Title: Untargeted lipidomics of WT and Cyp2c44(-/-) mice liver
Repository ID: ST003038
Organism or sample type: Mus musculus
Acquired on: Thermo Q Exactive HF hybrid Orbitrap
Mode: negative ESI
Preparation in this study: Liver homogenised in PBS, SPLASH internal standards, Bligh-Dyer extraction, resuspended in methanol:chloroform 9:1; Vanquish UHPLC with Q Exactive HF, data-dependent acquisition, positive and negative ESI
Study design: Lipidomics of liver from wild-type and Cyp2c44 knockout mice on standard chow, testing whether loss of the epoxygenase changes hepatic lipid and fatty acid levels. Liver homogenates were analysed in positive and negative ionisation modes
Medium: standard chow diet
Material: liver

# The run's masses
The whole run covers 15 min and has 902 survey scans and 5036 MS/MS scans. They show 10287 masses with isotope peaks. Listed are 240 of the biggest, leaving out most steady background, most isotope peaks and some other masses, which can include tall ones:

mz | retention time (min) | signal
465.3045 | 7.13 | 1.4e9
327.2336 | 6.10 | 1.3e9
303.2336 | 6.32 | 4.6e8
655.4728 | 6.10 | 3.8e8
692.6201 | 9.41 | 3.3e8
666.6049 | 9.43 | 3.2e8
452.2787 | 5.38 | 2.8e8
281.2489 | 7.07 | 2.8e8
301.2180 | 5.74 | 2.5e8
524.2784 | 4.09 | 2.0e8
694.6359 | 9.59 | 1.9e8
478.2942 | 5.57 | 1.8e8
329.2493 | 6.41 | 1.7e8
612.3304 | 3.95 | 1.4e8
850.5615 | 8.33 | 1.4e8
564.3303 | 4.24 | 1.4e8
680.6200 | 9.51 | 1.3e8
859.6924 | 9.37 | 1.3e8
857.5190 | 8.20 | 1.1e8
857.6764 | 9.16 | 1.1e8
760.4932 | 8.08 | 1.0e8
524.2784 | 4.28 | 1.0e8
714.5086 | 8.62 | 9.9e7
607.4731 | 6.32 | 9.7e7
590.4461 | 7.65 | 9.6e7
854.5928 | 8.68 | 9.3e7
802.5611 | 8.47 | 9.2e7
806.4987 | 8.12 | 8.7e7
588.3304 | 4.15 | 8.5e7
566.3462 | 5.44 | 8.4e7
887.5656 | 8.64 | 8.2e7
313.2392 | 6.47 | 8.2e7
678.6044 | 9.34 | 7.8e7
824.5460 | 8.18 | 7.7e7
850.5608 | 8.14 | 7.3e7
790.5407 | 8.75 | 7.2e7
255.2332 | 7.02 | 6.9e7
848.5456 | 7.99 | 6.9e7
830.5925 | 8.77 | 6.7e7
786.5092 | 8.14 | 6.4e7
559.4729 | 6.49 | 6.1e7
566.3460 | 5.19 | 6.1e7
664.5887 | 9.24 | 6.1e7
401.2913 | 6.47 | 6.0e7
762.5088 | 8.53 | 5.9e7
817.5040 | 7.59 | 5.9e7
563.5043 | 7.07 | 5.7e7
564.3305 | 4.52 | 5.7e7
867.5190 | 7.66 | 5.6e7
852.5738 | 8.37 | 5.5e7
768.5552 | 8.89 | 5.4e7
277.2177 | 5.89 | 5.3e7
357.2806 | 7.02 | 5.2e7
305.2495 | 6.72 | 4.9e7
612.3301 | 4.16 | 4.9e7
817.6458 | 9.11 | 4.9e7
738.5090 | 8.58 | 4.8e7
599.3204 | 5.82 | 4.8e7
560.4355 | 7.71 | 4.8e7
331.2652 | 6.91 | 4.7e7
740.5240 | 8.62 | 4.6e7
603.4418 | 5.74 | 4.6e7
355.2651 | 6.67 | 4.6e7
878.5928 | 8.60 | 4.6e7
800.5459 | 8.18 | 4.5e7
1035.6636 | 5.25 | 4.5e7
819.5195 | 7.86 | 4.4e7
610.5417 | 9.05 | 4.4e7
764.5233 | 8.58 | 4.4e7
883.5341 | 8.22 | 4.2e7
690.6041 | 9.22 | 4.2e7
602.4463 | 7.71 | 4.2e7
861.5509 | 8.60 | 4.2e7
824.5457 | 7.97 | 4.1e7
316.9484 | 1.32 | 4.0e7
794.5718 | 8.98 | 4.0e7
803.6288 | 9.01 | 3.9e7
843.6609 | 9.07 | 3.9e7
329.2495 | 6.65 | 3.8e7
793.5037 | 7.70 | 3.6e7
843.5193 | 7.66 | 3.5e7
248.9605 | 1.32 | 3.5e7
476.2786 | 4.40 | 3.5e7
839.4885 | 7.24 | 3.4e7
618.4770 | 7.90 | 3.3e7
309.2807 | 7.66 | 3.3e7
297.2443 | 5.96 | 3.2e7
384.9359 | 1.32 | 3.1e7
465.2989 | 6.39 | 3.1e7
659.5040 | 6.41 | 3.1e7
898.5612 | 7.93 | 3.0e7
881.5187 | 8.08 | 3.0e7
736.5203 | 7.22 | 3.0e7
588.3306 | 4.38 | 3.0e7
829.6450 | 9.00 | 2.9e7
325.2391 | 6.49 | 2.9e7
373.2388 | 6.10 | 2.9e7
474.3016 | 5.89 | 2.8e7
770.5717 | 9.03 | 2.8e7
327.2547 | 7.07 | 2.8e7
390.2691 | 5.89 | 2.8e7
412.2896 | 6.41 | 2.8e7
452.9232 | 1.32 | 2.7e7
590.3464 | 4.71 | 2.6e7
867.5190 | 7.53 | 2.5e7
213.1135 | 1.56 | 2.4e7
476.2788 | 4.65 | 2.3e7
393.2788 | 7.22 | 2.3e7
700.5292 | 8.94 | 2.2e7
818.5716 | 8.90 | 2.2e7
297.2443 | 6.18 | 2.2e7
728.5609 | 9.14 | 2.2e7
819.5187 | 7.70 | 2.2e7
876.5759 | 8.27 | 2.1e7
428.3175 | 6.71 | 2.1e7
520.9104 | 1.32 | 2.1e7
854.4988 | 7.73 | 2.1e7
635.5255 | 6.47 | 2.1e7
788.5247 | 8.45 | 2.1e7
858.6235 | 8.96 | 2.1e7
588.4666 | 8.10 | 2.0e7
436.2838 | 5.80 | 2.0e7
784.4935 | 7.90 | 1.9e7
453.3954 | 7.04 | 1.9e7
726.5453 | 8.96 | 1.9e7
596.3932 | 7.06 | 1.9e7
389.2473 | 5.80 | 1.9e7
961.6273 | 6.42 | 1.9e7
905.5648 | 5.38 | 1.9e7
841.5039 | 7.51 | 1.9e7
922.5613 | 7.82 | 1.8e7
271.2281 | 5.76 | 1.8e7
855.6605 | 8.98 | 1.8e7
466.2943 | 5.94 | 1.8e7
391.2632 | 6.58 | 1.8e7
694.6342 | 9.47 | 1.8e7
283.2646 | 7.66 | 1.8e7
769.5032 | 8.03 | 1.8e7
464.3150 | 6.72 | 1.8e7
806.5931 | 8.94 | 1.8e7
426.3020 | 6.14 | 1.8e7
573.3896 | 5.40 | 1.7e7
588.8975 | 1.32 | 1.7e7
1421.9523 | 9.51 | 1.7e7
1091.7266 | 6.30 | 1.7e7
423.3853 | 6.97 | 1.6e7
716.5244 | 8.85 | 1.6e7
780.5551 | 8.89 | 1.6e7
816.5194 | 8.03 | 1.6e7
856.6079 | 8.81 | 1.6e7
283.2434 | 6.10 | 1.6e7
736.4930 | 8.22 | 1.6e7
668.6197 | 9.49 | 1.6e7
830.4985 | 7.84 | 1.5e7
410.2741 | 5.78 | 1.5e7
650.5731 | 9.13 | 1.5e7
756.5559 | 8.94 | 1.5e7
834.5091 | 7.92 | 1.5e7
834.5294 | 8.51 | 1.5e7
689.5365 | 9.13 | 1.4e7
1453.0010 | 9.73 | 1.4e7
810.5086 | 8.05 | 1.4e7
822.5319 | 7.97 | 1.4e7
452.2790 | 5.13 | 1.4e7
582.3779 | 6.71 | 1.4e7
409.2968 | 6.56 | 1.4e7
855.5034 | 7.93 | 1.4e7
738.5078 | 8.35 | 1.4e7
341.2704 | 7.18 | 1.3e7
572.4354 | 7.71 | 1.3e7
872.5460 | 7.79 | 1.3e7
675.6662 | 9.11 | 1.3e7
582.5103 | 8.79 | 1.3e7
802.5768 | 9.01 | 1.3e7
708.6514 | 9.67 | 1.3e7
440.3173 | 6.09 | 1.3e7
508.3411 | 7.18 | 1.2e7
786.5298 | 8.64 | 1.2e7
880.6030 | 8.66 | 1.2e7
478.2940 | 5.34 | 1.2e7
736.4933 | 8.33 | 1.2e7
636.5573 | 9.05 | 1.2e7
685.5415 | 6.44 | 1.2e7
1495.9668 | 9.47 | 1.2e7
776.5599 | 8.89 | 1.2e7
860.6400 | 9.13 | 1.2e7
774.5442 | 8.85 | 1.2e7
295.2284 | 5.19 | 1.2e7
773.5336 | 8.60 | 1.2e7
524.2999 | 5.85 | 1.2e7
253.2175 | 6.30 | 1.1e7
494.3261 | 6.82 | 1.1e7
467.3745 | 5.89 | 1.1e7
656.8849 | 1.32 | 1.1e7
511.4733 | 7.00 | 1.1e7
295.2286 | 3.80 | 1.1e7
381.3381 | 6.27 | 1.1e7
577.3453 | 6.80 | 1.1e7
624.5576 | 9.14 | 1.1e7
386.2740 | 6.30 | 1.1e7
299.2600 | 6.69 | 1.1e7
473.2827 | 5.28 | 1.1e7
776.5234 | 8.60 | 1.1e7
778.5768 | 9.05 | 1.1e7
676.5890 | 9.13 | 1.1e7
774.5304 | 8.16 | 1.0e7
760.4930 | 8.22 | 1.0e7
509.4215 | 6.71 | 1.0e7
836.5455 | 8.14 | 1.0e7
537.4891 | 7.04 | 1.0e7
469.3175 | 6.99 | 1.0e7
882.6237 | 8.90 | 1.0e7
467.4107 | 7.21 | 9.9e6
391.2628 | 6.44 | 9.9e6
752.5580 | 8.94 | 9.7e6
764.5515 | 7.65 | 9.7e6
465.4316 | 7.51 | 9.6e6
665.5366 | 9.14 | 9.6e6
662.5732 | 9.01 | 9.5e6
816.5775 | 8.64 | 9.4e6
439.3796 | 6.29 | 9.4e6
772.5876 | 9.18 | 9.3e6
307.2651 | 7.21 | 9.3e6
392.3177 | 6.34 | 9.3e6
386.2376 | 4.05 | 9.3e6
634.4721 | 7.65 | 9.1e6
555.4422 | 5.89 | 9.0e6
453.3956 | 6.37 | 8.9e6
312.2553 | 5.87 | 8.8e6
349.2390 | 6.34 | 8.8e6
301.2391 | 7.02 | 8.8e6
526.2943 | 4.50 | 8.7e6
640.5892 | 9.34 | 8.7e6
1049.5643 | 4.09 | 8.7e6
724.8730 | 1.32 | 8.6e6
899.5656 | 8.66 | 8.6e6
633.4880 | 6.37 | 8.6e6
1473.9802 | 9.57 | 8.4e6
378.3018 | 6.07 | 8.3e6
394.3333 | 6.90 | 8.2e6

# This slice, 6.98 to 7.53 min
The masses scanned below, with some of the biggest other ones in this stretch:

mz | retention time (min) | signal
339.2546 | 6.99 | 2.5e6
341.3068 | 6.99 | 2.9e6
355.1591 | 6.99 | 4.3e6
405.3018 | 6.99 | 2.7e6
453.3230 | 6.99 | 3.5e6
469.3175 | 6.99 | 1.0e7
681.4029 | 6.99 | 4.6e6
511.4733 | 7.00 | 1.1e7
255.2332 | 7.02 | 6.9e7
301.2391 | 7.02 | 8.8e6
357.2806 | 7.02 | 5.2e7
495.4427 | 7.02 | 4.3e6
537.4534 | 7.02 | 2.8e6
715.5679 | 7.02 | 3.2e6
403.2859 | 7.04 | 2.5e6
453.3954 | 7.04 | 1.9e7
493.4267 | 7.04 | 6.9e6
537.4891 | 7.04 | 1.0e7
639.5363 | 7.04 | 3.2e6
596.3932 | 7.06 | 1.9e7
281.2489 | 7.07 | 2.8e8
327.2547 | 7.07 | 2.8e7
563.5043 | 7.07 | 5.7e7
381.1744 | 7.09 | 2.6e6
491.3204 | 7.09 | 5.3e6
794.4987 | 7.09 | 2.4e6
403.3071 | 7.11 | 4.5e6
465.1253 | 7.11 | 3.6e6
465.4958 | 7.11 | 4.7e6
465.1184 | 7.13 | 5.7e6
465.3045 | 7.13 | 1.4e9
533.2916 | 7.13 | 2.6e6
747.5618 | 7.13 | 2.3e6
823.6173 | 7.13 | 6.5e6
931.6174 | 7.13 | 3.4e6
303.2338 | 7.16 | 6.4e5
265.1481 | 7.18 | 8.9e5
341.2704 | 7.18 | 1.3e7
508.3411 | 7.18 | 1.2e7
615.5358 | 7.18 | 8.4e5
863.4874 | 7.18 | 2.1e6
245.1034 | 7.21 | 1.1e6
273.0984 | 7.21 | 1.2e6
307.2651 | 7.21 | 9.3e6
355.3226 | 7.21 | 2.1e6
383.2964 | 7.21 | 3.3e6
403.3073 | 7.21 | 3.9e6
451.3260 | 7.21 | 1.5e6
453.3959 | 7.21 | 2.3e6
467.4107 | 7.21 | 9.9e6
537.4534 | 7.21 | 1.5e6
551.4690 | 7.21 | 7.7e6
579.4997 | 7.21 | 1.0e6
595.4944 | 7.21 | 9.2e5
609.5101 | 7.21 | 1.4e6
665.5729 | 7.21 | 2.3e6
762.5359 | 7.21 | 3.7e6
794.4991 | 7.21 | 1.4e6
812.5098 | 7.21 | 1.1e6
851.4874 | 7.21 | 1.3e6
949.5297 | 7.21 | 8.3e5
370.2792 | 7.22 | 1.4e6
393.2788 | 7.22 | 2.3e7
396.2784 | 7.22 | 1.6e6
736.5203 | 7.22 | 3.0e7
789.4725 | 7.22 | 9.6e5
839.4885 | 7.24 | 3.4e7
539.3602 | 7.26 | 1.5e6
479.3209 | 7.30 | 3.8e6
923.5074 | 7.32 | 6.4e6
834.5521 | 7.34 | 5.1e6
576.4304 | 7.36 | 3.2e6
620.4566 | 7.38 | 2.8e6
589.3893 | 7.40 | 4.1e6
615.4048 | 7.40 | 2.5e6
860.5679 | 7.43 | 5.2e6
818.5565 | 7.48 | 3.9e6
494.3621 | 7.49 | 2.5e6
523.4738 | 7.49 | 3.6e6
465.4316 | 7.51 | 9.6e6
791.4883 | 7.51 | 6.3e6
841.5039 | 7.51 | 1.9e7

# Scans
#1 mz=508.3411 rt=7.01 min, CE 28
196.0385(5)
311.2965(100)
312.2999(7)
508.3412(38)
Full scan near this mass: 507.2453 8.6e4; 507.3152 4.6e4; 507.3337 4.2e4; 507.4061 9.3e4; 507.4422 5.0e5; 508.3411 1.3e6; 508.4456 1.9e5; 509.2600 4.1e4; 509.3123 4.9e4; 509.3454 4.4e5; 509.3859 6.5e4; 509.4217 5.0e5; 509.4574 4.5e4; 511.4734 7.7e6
Lipid: LPE 20:0 (C25H52NO7P, [M-H]-).

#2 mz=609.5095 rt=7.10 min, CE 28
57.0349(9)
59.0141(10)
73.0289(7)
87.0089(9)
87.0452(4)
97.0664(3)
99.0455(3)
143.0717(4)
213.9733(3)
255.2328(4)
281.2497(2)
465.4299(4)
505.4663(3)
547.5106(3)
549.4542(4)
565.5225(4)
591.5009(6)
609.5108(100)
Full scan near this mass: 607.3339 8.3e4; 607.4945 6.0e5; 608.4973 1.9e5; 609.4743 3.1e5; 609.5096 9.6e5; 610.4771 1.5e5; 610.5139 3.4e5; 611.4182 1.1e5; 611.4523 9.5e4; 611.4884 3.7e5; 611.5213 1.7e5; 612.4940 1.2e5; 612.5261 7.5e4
Ion formula probably C37H69O6-. Another ion of the same compound would help confirm this.

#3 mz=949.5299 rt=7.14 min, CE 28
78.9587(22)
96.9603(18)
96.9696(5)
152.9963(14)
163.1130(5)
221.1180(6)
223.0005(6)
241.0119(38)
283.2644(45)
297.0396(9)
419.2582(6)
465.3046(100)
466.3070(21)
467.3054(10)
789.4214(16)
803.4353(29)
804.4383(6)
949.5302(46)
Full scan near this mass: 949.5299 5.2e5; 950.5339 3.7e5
Ion formula probably C47H82O17P-.

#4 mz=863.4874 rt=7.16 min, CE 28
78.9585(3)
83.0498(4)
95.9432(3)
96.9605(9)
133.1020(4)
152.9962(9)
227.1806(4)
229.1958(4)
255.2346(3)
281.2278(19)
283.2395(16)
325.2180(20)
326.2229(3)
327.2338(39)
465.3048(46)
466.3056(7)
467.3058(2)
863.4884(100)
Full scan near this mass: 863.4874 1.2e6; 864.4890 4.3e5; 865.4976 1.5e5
Ion formula probably C43H77O13P2-. Another ion of the same compound would help confirm this.

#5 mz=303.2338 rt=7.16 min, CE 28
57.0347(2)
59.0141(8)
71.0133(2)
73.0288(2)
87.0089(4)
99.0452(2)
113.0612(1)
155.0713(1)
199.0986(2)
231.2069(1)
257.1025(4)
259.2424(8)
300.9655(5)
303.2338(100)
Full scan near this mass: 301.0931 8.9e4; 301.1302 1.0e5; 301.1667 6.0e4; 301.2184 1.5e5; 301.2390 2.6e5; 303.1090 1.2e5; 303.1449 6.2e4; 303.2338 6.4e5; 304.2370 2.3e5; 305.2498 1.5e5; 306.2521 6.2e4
Peaks explained: 259.2424 C19H31-, 59.0141 C2H3O2-. Composition C20H31O2-; not identified further. May be an in-source fragment.

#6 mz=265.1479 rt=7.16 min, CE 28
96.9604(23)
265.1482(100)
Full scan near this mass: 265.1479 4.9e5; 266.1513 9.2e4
Likely formula C12H26O4S ([M-H]-, ion C12H25O4S-). Class: Organic sulfuric acids and derivatives.

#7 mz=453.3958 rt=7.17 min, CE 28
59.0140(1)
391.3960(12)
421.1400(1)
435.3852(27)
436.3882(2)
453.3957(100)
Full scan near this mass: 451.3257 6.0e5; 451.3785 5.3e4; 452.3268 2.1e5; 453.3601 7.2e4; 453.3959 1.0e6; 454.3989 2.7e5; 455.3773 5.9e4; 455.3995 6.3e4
Peaks explained: 435.3852 C28H51O3-, 391.3960 C27H51O-, 59.0140 C2H3O2-. Composition C28H53O4-; not identified further. Class: Fatty Acyls.

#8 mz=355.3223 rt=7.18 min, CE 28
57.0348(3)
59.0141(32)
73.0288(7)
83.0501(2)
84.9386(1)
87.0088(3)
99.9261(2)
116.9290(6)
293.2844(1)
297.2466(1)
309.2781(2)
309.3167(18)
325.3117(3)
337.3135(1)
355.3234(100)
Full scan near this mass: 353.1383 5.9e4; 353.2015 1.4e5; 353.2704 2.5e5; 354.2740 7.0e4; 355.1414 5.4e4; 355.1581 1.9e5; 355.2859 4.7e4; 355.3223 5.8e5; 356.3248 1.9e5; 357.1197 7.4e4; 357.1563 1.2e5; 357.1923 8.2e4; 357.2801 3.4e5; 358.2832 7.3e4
Composition C22H43O3-; not identified further.

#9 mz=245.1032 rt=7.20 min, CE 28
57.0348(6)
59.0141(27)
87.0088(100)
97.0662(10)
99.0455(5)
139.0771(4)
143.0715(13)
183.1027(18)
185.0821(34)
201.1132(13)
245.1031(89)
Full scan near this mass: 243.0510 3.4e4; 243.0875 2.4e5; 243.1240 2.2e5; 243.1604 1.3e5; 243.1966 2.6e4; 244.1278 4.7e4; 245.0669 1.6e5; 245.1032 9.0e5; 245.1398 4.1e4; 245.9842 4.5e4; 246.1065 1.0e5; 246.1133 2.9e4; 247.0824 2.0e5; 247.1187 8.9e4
Fragments: 185.0821 C9H13O4-, 183.1027 C10H15O3-, 87.0088 C3H3O3-, 59.0141 C2H3O2-. Composition C11H17O6-; not identified further.

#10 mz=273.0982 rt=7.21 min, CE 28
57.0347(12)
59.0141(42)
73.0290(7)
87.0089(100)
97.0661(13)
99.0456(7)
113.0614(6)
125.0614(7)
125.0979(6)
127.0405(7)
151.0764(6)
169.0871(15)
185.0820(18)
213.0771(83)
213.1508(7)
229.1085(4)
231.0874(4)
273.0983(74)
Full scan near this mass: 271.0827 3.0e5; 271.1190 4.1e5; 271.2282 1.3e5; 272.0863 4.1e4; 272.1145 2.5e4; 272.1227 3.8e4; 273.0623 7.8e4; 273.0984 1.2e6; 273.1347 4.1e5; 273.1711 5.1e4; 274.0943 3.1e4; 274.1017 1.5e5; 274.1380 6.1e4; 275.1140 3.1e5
Composition C12H17O7-; not identified further.

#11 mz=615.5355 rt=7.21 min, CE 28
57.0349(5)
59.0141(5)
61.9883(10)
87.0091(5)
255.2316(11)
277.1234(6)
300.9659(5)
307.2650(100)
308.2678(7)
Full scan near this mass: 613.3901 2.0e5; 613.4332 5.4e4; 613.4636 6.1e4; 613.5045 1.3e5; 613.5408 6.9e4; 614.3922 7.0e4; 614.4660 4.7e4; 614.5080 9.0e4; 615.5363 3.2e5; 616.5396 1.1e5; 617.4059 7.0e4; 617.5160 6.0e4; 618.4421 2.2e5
Assigned product ions: 307.2650 C20H35O2-, 87.0091 C3H3O3-, 59.0141 C2H3O2-, 57.0349 C3H5O-. Ion formula probably C40H71O4-.

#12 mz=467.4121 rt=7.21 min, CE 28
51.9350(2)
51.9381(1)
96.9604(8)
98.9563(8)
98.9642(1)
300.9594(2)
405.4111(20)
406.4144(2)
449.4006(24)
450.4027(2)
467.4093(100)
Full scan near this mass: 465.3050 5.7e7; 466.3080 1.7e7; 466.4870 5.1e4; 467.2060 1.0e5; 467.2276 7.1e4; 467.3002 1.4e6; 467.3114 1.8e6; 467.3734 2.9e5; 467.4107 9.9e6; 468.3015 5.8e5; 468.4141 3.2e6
Precursor loses H2O to 449.4006. Assigned product ions: 449.4006 C29H53O3-, 405.4111 C28H53O-. Likely formula C29H56O4 ([M-H]-, ion C29H55O4-). Class: Fatty Acyls.
Ranked candidates for C29H56O4 [M-H]-:
  nonacosanedioic acid, O=C(O)CCCCCCCCCCCCCCCCCCCCCCCCCCCC(=O)O (0.18)
  4-(5,9-diethyltridecan-7-yl)dodecanedioic acid, CCCCC(CC)CC(CC(CC)CCCC)C(CCCCCCCC(=O)O)CCC(=O)O (0.06)
  2,2-bis(8-methylnonyl)nonanedioic acid, CC(C)CCCCCCCC(CCCCCCCC(C)C)(CCCCCCC(=O)O)C(=O)O (0.05)
  something else (0.71)

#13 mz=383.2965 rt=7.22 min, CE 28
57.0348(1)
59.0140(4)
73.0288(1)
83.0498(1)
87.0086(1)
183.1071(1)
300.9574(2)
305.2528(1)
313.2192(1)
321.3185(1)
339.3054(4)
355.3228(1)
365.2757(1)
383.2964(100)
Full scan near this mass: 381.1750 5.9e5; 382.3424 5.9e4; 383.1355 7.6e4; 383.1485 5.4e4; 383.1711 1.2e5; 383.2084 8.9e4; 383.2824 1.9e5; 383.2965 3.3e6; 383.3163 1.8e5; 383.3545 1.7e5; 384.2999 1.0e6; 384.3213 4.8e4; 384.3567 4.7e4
Tentatively the lipid FA 26:6 (C26H40O2, [M-H]-). A better scan would help confirm this.

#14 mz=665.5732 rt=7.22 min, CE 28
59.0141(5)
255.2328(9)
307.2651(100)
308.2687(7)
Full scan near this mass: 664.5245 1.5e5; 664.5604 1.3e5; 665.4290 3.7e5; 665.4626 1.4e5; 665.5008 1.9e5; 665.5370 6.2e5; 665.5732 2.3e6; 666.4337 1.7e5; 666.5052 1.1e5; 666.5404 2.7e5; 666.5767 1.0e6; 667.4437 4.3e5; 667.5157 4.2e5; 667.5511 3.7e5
Formula only (level 4): ion C41H77O6-; adduct uncertain.

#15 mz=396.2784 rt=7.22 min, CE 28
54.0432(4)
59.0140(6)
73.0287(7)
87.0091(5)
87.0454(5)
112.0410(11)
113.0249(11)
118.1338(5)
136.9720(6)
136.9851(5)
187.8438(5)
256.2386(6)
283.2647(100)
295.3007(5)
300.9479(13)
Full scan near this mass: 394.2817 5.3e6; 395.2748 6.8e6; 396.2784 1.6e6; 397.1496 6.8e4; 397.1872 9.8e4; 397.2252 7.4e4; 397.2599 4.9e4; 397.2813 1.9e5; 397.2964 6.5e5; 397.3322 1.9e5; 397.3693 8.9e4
Low-mass fragments fit 113.0249 C5H5O3-, 112.0410 C5H6NO2-, 87.0091 C3H3O3-, 59.0140 C2H3O2-.

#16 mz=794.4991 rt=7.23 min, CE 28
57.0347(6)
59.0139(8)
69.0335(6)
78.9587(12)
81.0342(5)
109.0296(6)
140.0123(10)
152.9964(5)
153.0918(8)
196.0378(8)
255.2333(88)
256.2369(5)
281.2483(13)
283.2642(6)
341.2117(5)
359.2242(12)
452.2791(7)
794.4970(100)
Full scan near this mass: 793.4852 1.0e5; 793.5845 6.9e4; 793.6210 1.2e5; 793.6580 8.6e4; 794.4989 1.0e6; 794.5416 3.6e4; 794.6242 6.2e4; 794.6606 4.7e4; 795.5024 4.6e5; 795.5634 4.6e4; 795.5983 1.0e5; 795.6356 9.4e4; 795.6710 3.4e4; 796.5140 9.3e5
Likely formula C43H74NO10P ([M-H]-, ion C43H73NO10P-). Class: Glycerophospholipids.

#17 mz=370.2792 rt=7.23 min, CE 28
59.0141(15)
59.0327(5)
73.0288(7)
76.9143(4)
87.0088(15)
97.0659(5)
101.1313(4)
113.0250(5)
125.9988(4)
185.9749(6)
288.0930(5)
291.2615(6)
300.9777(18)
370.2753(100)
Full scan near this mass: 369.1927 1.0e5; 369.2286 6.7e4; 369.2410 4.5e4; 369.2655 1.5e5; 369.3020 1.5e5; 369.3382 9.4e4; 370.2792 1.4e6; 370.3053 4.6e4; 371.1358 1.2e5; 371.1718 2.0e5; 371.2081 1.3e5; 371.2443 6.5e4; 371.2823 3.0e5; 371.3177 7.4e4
Low-mass fragments fit 113.0250 C5H5O3-, 97.0659 C6H9O-, 87.0088 C3H3O3-, 59.0141 C2H3O2-.

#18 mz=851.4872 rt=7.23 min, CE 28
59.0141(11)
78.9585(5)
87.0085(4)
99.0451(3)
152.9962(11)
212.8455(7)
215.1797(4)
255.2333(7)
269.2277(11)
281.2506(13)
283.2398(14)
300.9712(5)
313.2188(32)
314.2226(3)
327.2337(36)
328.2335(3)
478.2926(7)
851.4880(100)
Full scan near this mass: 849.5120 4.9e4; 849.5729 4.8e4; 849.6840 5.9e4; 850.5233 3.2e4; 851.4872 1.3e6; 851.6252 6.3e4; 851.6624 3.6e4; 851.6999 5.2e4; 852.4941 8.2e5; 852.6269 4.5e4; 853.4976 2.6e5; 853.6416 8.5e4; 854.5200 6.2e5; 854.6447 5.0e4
Level 3: PG 21:6_22:6 | C49H73O10P | [M-H]-.

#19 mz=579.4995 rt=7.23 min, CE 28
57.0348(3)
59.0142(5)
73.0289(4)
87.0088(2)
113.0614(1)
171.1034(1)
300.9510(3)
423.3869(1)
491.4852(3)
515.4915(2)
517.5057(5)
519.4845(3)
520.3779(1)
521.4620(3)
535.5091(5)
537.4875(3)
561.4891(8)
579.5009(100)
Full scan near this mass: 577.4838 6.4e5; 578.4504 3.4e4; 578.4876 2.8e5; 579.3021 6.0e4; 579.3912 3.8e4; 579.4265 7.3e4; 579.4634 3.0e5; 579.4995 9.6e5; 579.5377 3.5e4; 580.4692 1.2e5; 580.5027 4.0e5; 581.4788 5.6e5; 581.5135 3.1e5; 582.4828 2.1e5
Composition C36H67O5-; not identified further.

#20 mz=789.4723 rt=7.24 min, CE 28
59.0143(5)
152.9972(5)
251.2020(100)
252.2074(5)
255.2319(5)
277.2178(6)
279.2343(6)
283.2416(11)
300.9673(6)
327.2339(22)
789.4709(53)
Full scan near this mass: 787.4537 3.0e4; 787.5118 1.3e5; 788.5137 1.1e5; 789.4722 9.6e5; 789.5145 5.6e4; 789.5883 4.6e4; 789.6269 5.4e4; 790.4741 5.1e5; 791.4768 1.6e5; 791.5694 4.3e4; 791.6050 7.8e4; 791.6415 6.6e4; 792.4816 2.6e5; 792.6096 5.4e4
[M-H]- of PG 16:2_22:6, C44H71O10P (rule-based lipid annotation).

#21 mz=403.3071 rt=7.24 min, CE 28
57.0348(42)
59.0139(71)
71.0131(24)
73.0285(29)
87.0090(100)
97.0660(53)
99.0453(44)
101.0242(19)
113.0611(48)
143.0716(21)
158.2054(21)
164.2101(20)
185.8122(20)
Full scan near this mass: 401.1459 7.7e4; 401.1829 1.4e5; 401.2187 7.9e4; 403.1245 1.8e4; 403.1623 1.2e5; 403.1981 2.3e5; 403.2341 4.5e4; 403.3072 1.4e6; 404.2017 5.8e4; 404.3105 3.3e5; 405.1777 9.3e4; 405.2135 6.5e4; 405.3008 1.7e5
Fragments: 97.0660 C6H9O-, 87.0090 C3H3O3-, 59.0139 C2H3O2-. Ion formula probably C22H43O6-.

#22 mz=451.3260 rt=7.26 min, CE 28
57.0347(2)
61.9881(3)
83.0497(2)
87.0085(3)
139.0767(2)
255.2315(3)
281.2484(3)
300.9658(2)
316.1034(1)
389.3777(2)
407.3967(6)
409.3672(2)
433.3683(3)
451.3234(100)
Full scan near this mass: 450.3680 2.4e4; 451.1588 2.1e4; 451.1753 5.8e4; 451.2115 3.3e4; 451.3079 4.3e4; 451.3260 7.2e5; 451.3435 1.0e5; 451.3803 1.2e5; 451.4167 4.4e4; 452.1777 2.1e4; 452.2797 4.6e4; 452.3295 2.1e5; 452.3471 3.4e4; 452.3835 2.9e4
Low-mass fragments fit 87.0085 C3H3O3-, 57.0347 C3H5O-.

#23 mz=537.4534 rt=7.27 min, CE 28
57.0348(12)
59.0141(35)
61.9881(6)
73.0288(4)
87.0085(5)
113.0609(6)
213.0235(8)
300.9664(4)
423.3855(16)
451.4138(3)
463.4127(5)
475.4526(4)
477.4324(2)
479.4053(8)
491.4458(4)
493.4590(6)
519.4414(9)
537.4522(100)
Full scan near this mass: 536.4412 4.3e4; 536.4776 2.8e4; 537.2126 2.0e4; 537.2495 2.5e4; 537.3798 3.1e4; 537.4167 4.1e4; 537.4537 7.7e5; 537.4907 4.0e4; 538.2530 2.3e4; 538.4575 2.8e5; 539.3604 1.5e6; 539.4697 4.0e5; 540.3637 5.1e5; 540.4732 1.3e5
Fragments: 519.4414 C33H59O4-, 423.3855 C27H51O3-, 113.0609 C6H9O2-, 87.0085 C3H3O3-, 59.0141 C2H3O2-, 57.0348 C3H5O-. Composition C33H61O5-; not identified further.

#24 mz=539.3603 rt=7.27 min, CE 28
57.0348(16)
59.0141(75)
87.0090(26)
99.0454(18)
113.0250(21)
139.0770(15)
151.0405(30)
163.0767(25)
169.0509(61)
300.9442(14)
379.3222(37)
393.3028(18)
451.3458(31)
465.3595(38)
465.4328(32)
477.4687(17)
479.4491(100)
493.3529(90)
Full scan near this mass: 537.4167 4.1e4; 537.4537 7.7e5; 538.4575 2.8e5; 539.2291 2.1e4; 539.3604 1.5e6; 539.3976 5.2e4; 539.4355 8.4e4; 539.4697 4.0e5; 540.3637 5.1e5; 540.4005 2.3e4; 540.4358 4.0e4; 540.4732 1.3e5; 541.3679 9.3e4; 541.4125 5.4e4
Precursor loses C2H2O3 to 465.3595, C6H10O4 to 393.3028. Low-mass fragments fit 113.0250 C5H5O3-, 99.0454 C5H7O2-, 87.0090 C3H3O3-, 59.0141 C2H3O2-, 57.0348 C3H5O-.

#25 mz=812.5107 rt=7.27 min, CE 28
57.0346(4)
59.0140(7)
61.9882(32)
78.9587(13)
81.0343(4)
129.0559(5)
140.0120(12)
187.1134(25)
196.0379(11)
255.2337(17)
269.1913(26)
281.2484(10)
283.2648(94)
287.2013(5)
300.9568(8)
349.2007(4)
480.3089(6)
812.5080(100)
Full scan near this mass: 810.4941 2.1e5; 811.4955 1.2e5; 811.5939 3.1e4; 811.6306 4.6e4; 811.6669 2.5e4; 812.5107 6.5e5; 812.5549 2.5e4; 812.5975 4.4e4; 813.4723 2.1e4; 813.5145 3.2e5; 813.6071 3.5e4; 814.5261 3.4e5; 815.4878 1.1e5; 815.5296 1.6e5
Ion formula probably C43H75NO11P-.

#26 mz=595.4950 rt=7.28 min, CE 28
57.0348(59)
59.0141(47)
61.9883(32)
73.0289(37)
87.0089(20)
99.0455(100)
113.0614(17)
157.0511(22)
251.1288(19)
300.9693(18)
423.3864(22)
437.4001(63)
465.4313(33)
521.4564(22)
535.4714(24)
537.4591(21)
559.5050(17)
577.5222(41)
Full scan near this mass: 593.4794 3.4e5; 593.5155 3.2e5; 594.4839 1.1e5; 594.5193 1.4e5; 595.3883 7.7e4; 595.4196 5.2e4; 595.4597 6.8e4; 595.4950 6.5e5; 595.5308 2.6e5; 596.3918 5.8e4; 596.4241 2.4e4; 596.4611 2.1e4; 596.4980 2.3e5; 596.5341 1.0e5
Peaks explained: 437.4001 C28H53O3-, 99.0455 C5H7O2-, 59.0141 C2H3O2-, 57.0348 C3H5O-. Ion formula probably C36H67O6-.

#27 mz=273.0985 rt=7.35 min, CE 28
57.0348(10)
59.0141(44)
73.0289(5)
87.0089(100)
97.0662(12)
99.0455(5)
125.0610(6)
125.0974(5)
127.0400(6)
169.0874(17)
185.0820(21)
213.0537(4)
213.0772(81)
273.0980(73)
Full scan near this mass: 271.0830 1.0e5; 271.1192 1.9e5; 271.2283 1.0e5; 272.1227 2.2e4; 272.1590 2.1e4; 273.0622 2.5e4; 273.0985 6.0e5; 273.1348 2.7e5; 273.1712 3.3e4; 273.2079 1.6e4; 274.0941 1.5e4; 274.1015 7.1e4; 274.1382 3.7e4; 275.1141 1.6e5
Composition C12H17O7-; not identified further.

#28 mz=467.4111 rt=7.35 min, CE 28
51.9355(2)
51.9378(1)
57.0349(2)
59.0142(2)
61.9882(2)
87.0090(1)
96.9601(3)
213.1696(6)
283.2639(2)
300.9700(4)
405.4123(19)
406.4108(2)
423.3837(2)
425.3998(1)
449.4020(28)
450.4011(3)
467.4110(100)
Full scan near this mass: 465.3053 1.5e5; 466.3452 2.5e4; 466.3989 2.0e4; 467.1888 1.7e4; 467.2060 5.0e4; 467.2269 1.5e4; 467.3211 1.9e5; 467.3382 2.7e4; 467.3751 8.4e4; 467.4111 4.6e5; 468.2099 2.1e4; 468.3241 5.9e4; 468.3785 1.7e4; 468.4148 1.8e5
Likely formula C29H56O4 ([M-H]-, ion C29H55O4-). Class: Fatty Acyls.

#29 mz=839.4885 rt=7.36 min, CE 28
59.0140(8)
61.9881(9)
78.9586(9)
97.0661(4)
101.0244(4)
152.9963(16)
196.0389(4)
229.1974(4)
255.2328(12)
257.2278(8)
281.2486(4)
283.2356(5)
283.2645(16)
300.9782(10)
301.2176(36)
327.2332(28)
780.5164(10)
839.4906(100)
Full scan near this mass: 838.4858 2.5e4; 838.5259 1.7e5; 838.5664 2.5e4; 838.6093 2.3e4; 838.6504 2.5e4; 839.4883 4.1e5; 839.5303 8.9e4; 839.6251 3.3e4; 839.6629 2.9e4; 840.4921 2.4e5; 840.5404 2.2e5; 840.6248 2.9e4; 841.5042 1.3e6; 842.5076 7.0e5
Peaks explained: 327.2332 C22H31O2-, 301.2176 C20H29O2-, 283.2645 C18H35O2-, 255.2328 C16H31O2-, 152.9963 C3H6O5P-, 78.9586 O3P-. The fragments point to phosphatidylglycerol (or its isomer BMP): PG 20:5_22:6, C48H73O10P, [M-H]-.

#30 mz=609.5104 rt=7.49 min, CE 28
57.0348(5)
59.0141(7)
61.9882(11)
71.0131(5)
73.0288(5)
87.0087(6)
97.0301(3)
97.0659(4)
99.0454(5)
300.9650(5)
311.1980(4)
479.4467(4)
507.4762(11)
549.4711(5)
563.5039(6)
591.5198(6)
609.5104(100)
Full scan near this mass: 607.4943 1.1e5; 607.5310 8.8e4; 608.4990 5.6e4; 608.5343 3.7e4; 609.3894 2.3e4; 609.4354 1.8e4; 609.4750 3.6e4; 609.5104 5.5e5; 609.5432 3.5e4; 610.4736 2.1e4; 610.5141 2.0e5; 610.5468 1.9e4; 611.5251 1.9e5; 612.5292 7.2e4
Precursor loses CH2O2 to 563.5039. Ion formula probably C37H69O6-. A better scan would help confirm this.

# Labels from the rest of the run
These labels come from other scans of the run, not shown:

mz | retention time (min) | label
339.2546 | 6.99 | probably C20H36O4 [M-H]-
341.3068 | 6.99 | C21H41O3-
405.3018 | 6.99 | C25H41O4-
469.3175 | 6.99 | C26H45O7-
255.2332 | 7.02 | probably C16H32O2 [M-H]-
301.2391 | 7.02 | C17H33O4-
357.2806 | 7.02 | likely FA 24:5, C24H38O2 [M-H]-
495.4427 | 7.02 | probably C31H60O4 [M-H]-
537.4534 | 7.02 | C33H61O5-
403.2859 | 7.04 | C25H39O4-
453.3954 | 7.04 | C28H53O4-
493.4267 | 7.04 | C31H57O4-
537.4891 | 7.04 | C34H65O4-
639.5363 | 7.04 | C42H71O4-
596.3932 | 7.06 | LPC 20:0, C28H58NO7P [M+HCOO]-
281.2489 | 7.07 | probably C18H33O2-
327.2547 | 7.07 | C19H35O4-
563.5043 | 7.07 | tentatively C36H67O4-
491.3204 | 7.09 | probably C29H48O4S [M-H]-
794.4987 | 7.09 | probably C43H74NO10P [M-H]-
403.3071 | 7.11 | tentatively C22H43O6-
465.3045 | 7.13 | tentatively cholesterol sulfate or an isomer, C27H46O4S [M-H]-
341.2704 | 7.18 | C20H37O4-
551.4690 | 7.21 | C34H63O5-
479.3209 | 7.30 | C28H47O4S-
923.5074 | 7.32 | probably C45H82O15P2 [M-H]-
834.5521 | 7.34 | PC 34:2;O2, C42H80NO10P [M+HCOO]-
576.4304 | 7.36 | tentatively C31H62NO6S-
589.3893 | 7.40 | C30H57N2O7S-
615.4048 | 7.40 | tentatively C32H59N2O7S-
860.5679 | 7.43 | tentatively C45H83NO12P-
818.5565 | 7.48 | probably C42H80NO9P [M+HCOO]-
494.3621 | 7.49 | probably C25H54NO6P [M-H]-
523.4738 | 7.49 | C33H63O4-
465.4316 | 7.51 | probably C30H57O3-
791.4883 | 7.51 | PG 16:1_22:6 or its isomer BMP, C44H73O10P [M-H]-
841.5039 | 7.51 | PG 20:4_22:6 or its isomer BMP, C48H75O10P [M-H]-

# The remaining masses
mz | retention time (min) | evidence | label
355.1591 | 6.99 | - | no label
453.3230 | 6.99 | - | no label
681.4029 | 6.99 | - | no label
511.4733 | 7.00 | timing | probably [2M-H]- of the molecule that gives 255.2332 (C16H32O2)
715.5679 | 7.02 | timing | probably [2M-H]- of the molecule that gives 357.2806 (likely FA 24:5)
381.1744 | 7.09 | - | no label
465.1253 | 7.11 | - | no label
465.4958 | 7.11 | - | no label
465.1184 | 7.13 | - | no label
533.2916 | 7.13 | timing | probably [M-H+HCOONa]- of the molecule that gives 465.3045 (tentatively cholesterol sulfate or an isomer)
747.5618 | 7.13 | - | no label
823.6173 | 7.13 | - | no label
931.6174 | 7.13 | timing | probably [2M-H]- of the molecule that gives 465.3045 (tentatively cholesterol sulfate or an isomer)
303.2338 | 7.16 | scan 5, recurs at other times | C20H31O2- (perhaps background, or a peak's tail)
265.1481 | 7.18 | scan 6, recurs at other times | probably C12H26O4S [M-H]- (perhaps background, or a peak's tail)
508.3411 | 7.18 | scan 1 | LPE 20:0, C25H52NO7P [M-H]-
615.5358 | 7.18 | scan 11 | tentatively C40H71O4-
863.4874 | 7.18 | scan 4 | tentatively C43H77O13P2-
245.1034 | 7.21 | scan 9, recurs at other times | C11H17O6- (perhaps background, or a peak's tail)
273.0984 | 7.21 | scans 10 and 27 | C12H17O7-
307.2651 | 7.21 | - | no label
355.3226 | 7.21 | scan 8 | C22H43O3-
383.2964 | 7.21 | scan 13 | tentatively FA 26:6, C26H40O2 [M-H]-
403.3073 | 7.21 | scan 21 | tentatively C22H43O6-
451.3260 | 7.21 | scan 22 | no label
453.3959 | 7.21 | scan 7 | C28H53O4-
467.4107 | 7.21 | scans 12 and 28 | probably C29H56O4 [M-H]-
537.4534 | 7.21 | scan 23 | C33H61O5-
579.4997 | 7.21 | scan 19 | C36H67O5-
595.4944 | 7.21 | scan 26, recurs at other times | tentatively C36H67O6- (perhaps background, or a peak's tail)
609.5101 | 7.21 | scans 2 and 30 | tentatively C37H69O6-
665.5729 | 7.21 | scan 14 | C41H77O6-
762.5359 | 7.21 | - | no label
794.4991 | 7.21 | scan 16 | probably C43H74NO10P [M-H]-
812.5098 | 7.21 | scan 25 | tentatively C43H75NO11P-
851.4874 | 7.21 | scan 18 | PG 21:6_22:6 or its isomer BMP, C49H73O10P [M-H]-
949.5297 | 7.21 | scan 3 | tentatively C47H82O17P-
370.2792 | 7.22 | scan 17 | no label
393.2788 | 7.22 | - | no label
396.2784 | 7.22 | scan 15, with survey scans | probably an isotope peak of 393.2788
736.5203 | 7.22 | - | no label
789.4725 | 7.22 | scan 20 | PG 16:2_22:6 or its isomer BMP, C44H71O10P [M-H]-
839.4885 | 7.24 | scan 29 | PG 20:5_22:6 or its isomer BMP, C48H73O10P [M-H]-
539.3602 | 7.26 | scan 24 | no label
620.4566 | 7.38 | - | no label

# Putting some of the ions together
- At 7.02 min, 2 masses probably come from one molecule, likely FA 24:5 (C24H38O2): 357.2806 [M-H]- and 715.5679 [2M-H]-.
- At 7.02 min, 2 masses probably come from one molecule, C16H32O2: 255.2332 [M-H]- and 511.4733 [2M-H]-.
- At 7.13 min, 3 masses probably come from one molecule, tentatively cholesterol sulfate or an isomer (C27H46O4S): 465.3045 [M-H]-, 533.2916 [M-H+HCOONa]- and 931.6174 [2M-H]-.